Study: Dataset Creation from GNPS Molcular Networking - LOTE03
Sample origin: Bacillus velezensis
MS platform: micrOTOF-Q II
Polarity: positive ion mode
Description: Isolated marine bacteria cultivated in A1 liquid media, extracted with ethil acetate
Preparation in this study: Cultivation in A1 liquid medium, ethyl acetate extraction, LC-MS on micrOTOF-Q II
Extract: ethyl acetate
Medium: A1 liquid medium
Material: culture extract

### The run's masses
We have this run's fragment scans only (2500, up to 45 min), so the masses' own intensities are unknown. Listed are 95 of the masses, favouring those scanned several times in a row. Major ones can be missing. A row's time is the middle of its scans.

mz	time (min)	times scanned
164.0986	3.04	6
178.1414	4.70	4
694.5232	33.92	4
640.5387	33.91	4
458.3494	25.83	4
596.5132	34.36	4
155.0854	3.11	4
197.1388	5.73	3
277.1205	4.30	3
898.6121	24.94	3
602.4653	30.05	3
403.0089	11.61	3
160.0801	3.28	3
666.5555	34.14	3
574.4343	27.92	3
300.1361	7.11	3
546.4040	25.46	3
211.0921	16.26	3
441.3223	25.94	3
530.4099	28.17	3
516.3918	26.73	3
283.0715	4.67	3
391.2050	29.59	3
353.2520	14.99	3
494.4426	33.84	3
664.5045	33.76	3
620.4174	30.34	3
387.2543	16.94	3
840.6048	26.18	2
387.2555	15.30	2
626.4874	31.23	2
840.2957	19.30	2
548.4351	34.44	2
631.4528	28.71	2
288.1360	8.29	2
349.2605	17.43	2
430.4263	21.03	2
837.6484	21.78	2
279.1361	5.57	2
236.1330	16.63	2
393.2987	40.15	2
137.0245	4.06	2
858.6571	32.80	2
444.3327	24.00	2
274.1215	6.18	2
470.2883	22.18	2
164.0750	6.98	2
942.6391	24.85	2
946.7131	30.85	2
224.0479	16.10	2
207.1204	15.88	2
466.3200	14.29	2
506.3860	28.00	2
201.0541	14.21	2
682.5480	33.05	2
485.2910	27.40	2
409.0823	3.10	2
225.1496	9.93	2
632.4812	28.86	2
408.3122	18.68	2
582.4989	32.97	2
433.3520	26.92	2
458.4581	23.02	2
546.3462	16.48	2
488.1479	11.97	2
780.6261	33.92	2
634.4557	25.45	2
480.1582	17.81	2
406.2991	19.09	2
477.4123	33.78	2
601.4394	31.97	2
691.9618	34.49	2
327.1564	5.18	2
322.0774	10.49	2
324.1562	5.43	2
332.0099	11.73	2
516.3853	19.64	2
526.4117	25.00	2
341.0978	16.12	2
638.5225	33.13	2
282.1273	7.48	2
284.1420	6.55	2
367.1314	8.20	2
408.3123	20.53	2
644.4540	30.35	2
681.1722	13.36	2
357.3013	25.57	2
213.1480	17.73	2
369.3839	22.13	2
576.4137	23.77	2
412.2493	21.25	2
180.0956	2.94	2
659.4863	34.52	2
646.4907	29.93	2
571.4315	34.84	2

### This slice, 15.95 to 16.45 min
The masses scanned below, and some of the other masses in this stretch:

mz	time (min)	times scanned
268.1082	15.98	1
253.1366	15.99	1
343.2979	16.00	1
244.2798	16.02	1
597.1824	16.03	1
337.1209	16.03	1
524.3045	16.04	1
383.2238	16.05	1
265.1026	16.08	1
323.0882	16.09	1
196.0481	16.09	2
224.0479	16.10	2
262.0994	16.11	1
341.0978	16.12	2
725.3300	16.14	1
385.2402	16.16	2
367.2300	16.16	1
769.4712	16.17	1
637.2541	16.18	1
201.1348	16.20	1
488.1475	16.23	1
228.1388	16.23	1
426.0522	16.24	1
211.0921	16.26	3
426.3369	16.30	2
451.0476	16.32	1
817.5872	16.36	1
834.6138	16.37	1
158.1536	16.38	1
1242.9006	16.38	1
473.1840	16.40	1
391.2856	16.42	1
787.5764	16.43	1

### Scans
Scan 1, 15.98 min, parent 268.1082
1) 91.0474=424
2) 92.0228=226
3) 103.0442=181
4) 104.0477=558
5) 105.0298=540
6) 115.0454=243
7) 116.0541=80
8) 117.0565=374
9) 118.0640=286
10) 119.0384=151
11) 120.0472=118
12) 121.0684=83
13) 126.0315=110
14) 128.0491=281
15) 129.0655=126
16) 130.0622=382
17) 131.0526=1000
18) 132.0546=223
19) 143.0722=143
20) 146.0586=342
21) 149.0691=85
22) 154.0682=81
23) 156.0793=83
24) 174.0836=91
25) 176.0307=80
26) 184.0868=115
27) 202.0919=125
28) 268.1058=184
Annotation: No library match. No formula scored well. By mass alone: 129.0655 C5H9N2O2+.

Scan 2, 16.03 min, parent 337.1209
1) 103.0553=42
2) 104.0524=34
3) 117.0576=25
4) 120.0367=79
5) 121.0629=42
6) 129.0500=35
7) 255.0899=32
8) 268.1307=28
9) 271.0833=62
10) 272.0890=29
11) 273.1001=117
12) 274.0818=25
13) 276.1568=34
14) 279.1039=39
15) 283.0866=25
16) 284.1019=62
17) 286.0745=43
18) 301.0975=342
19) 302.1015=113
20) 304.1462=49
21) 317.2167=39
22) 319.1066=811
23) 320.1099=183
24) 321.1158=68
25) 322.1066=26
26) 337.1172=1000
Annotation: Best ion formula, uncertain: C19H17N2O4+. (p = 0.61)

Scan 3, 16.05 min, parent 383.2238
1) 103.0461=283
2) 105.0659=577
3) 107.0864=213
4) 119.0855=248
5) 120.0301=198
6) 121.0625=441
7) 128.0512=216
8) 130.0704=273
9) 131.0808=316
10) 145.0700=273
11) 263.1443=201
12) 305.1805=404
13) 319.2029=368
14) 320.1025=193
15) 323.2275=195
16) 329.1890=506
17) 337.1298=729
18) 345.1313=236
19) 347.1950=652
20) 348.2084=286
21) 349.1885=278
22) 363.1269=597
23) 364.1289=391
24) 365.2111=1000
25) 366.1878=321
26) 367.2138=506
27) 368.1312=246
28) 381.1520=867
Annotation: Best ion formula, uncertain: C24H31O4+. Some main peaks are unassigned, so the spectrum may be mixed.

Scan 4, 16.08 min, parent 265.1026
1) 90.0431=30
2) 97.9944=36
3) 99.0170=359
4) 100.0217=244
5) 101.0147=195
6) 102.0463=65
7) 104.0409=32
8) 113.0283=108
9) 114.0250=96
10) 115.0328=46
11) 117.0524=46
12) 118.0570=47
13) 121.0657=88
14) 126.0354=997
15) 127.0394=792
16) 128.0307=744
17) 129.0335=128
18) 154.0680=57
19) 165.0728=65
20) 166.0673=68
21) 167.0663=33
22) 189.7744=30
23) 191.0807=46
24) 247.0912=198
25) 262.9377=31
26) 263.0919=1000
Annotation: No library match. No formula scored well. Precursor loses H2O to 247.0912. By mass alone: 121.0657 C8H9O+.

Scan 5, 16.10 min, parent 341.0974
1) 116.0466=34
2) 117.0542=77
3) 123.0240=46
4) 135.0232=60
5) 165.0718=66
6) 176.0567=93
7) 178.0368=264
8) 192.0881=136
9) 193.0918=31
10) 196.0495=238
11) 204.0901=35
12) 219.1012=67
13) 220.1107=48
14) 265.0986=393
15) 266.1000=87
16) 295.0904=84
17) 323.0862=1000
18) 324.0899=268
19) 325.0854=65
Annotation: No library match. Ranked ion formulas (unconfirmed): C15H15F2N2O5+, score 0.25. Precursor loses H2O to 323.0862. By mass alone: 117.0542 C5H9O3+.

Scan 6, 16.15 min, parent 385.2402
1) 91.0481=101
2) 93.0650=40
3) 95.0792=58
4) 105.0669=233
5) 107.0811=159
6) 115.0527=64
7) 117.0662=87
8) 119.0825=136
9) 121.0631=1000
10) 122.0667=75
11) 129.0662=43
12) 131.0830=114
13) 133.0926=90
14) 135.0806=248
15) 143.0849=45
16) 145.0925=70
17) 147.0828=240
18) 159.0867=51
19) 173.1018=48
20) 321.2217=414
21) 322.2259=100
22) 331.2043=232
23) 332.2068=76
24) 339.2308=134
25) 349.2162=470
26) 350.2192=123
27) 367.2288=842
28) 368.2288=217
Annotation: Composition C24H33O4+; not identified further. A better scan would help confirm this. (p = 0.97)

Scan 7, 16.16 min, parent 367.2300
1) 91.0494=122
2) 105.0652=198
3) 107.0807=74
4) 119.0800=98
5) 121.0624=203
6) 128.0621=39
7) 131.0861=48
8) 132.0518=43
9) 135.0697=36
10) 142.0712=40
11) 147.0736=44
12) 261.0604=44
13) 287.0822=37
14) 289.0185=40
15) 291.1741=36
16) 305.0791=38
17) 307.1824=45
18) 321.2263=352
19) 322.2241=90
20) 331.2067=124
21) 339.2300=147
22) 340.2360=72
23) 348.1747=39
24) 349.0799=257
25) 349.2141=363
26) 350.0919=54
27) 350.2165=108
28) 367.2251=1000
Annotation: Best ion formula, uncertain: C24H31O3+.

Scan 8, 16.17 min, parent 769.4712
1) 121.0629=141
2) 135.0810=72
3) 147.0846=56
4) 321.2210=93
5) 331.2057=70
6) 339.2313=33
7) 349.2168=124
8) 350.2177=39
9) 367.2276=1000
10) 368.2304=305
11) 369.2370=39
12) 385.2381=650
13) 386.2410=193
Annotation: Best ion formula, uncertain: C48H65O8+. (p = 0.82)

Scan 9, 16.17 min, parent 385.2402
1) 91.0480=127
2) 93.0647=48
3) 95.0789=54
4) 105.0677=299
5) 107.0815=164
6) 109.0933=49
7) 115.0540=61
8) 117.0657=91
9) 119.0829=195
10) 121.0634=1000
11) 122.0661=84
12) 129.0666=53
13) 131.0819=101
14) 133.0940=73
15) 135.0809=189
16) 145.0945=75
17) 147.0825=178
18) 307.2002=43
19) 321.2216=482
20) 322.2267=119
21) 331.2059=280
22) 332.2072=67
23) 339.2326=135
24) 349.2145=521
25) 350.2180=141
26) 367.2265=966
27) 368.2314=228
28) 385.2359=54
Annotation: Composition C24H33O4+; not identified further. (p = 0.99)

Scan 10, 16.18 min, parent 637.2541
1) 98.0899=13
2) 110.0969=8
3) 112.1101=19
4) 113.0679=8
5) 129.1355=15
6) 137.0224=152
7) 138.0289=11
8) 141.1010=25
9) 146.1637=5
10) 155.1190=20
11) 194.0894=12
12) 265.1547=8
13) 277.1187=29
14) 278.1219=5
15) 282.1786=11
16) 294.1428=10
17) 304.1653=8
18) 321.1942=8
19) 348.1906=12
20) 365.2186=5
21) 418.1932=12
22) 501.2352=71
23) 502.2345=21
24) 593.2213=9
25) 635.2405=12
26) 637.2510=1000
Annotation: Best ion formula, uncertain: C32H37N4O10+. (p = 0.58).
Ranked candidates for C32H36N4O10 [M+H]+: Agrobactin, CC1OC(c2cccc(O)c2O)=NC1C(=O)N(CCCCNC(=O)c1cccc(O)c1O)CCCNC(=O)c1cccc(O)c1O, p=38%; Labrenzbactin, COc1cccc(C(=O)NCCCCN(CCCNC(=O)c2cccc(O)c2O)C(=O)C2COC(c3cccc(O)c3O)=N2)c1O, p=4%; other, p=58%

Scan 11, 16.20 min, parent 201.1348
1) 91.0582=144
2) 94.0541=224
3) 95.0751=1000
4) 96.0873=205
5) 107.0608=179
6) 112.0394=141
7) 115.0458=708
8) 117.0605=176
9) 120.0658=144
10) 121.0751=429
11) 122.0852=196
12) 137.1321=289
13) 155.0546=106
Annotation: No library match. No formula scored well. By mass alone: 112.0394 C5H6NO2+.

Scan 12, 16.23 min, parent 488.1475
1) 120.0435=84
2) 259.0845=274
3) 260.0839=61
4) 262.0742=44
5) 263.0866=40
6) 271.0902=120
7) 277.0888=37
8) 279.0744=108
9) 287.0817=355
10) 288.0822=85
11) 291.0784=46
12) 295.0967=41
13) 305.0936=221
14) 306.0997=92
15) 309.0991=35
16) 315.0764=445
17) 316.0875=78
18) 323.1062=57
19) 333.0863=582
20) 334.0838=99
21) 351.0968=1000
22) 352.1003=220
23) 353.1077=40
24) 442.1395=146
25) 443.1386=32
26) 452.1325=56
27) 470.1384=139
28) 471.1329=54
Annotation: Best ion formula, uncertain: C26H22N3O7+. (p = 0.57).
Ranked candidates for C26H21N3O7 [M+H]+: COc1ccc2c(c1OC)C(=O)N1c3ccccc3C(=O)N(CC(=O)Nc3ccc4c(c3)OCO4)C21, p=10%; other, p=90%

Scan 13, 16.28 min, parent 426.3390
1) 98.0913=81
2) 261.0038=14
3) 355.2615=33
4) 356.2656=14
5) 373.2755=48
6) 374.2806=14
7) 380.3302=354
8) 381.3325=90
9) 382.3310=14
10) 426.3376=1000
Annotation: Best ion formula, uncertain: C28H44NO2+. (p = 0.89)

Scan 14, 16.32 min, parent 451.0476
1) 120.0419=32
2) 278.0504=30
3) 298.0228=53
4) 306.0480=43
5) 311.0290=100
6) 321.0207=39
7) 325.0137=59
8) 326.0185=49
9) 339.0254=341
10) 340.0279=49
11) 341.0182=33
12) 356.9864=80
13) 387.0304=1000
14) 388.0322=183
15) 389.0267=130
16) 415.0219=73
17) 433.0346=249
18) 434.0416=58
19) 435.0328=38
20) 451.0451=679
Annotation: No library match. Ranked ion formulas (unconfirmed): C18H15N2O10S+, score 0.14. Precursor loses H2O to 433.0346, CH2O2 + H2O to 387.0304.

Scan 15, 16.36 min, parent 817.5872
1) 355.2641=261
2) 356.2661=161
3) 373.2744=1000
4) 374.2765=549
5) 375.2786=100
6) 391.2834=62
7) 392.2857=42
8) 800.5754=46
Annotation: Composition C48H81O10+; not identified further. (p = 1.00) Class: Steroids and steroid derivatives.

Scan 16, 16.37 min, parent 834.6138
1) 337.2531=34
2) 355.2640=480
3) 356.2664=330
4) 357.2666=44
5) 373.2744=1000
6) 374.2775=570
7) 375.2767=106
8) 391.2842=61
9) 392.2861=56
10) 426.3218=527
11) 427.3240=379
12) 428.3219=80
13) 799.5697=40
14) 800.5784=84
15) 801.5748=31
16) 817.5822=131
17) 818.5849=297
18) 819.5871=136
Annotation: Composition C48H84NO10+; not identified further. (p = 0.97) Class: Steroids and steroid derivatives.

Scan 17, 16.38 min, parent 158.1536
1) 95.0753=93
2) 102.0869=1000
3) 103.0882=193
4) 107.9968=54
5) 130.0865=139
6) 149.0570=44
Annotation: Best ion formula, uncertain: C9H20NO+. A better scan would help confirm this. Some main peaks are unassigned, so the spectrum may be mixed.

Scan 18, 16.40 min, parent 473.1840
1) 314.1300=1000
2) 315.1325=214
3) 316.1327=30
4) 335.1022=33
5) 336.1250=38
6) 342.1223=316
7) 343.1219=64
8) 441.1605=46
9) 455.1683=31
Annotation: Ion C26H25N4O5+, likely [M+H]+ of C26H24N4O5; structure open. (p = 0.94) Class: Carboxylic acids and derivatives.

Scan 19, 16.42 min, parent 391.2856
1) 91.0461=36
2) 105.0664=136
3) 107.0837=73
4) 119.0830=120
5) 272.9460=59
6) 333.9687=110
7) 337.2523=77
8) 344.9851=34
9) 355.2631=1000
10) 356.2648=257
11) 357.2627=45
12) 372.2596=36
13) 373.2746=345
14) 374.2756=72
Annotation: Best ion formula, uncertain: C24H39O4+. Another ion of the same compound would help confirm this. (p = 0.87)

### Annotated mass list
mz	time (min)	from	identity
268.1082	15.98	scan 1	unknown
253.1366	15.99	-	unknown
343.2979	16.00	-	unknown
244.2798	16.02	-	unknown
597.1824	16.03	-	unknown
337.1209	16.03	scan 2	tentatively C19H17N2O4+
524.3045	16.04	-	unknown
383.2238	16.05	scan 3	tentatively C24H31O4+ (the spectrum may be mixed)
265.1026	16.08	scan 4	unknown
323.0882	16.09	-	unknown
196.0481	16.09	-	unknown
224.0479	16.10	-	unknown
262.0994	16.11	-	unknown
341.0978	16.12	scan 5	unknown
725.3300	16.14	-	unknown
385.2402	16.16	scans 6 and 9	probably C24H33O4+
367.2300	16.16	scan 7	tentatively C24H31O3+
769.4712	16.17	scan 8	tentatively C48H65O8+
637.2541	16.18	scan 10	tentatively C32H37N4O10+
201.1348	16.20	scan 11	unknown
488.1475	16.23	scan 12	tentatively C26H22N3O7+
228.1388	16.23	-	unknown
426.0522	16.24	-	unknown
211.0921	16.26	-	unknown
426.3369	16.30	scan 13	tentatively C28H44NO2+
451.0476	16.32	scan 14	unknown
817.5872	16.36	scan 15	C48H81O10+
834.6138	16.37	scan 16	C48H84NO10+
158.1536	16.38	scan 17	tentatively C9H20NO+ (the spectrum may be mixed)
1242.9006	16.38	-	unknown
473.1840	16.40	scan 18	probably C26H24N4O5 [M+H]+
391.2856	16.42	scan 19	tentatively C24H39O4+
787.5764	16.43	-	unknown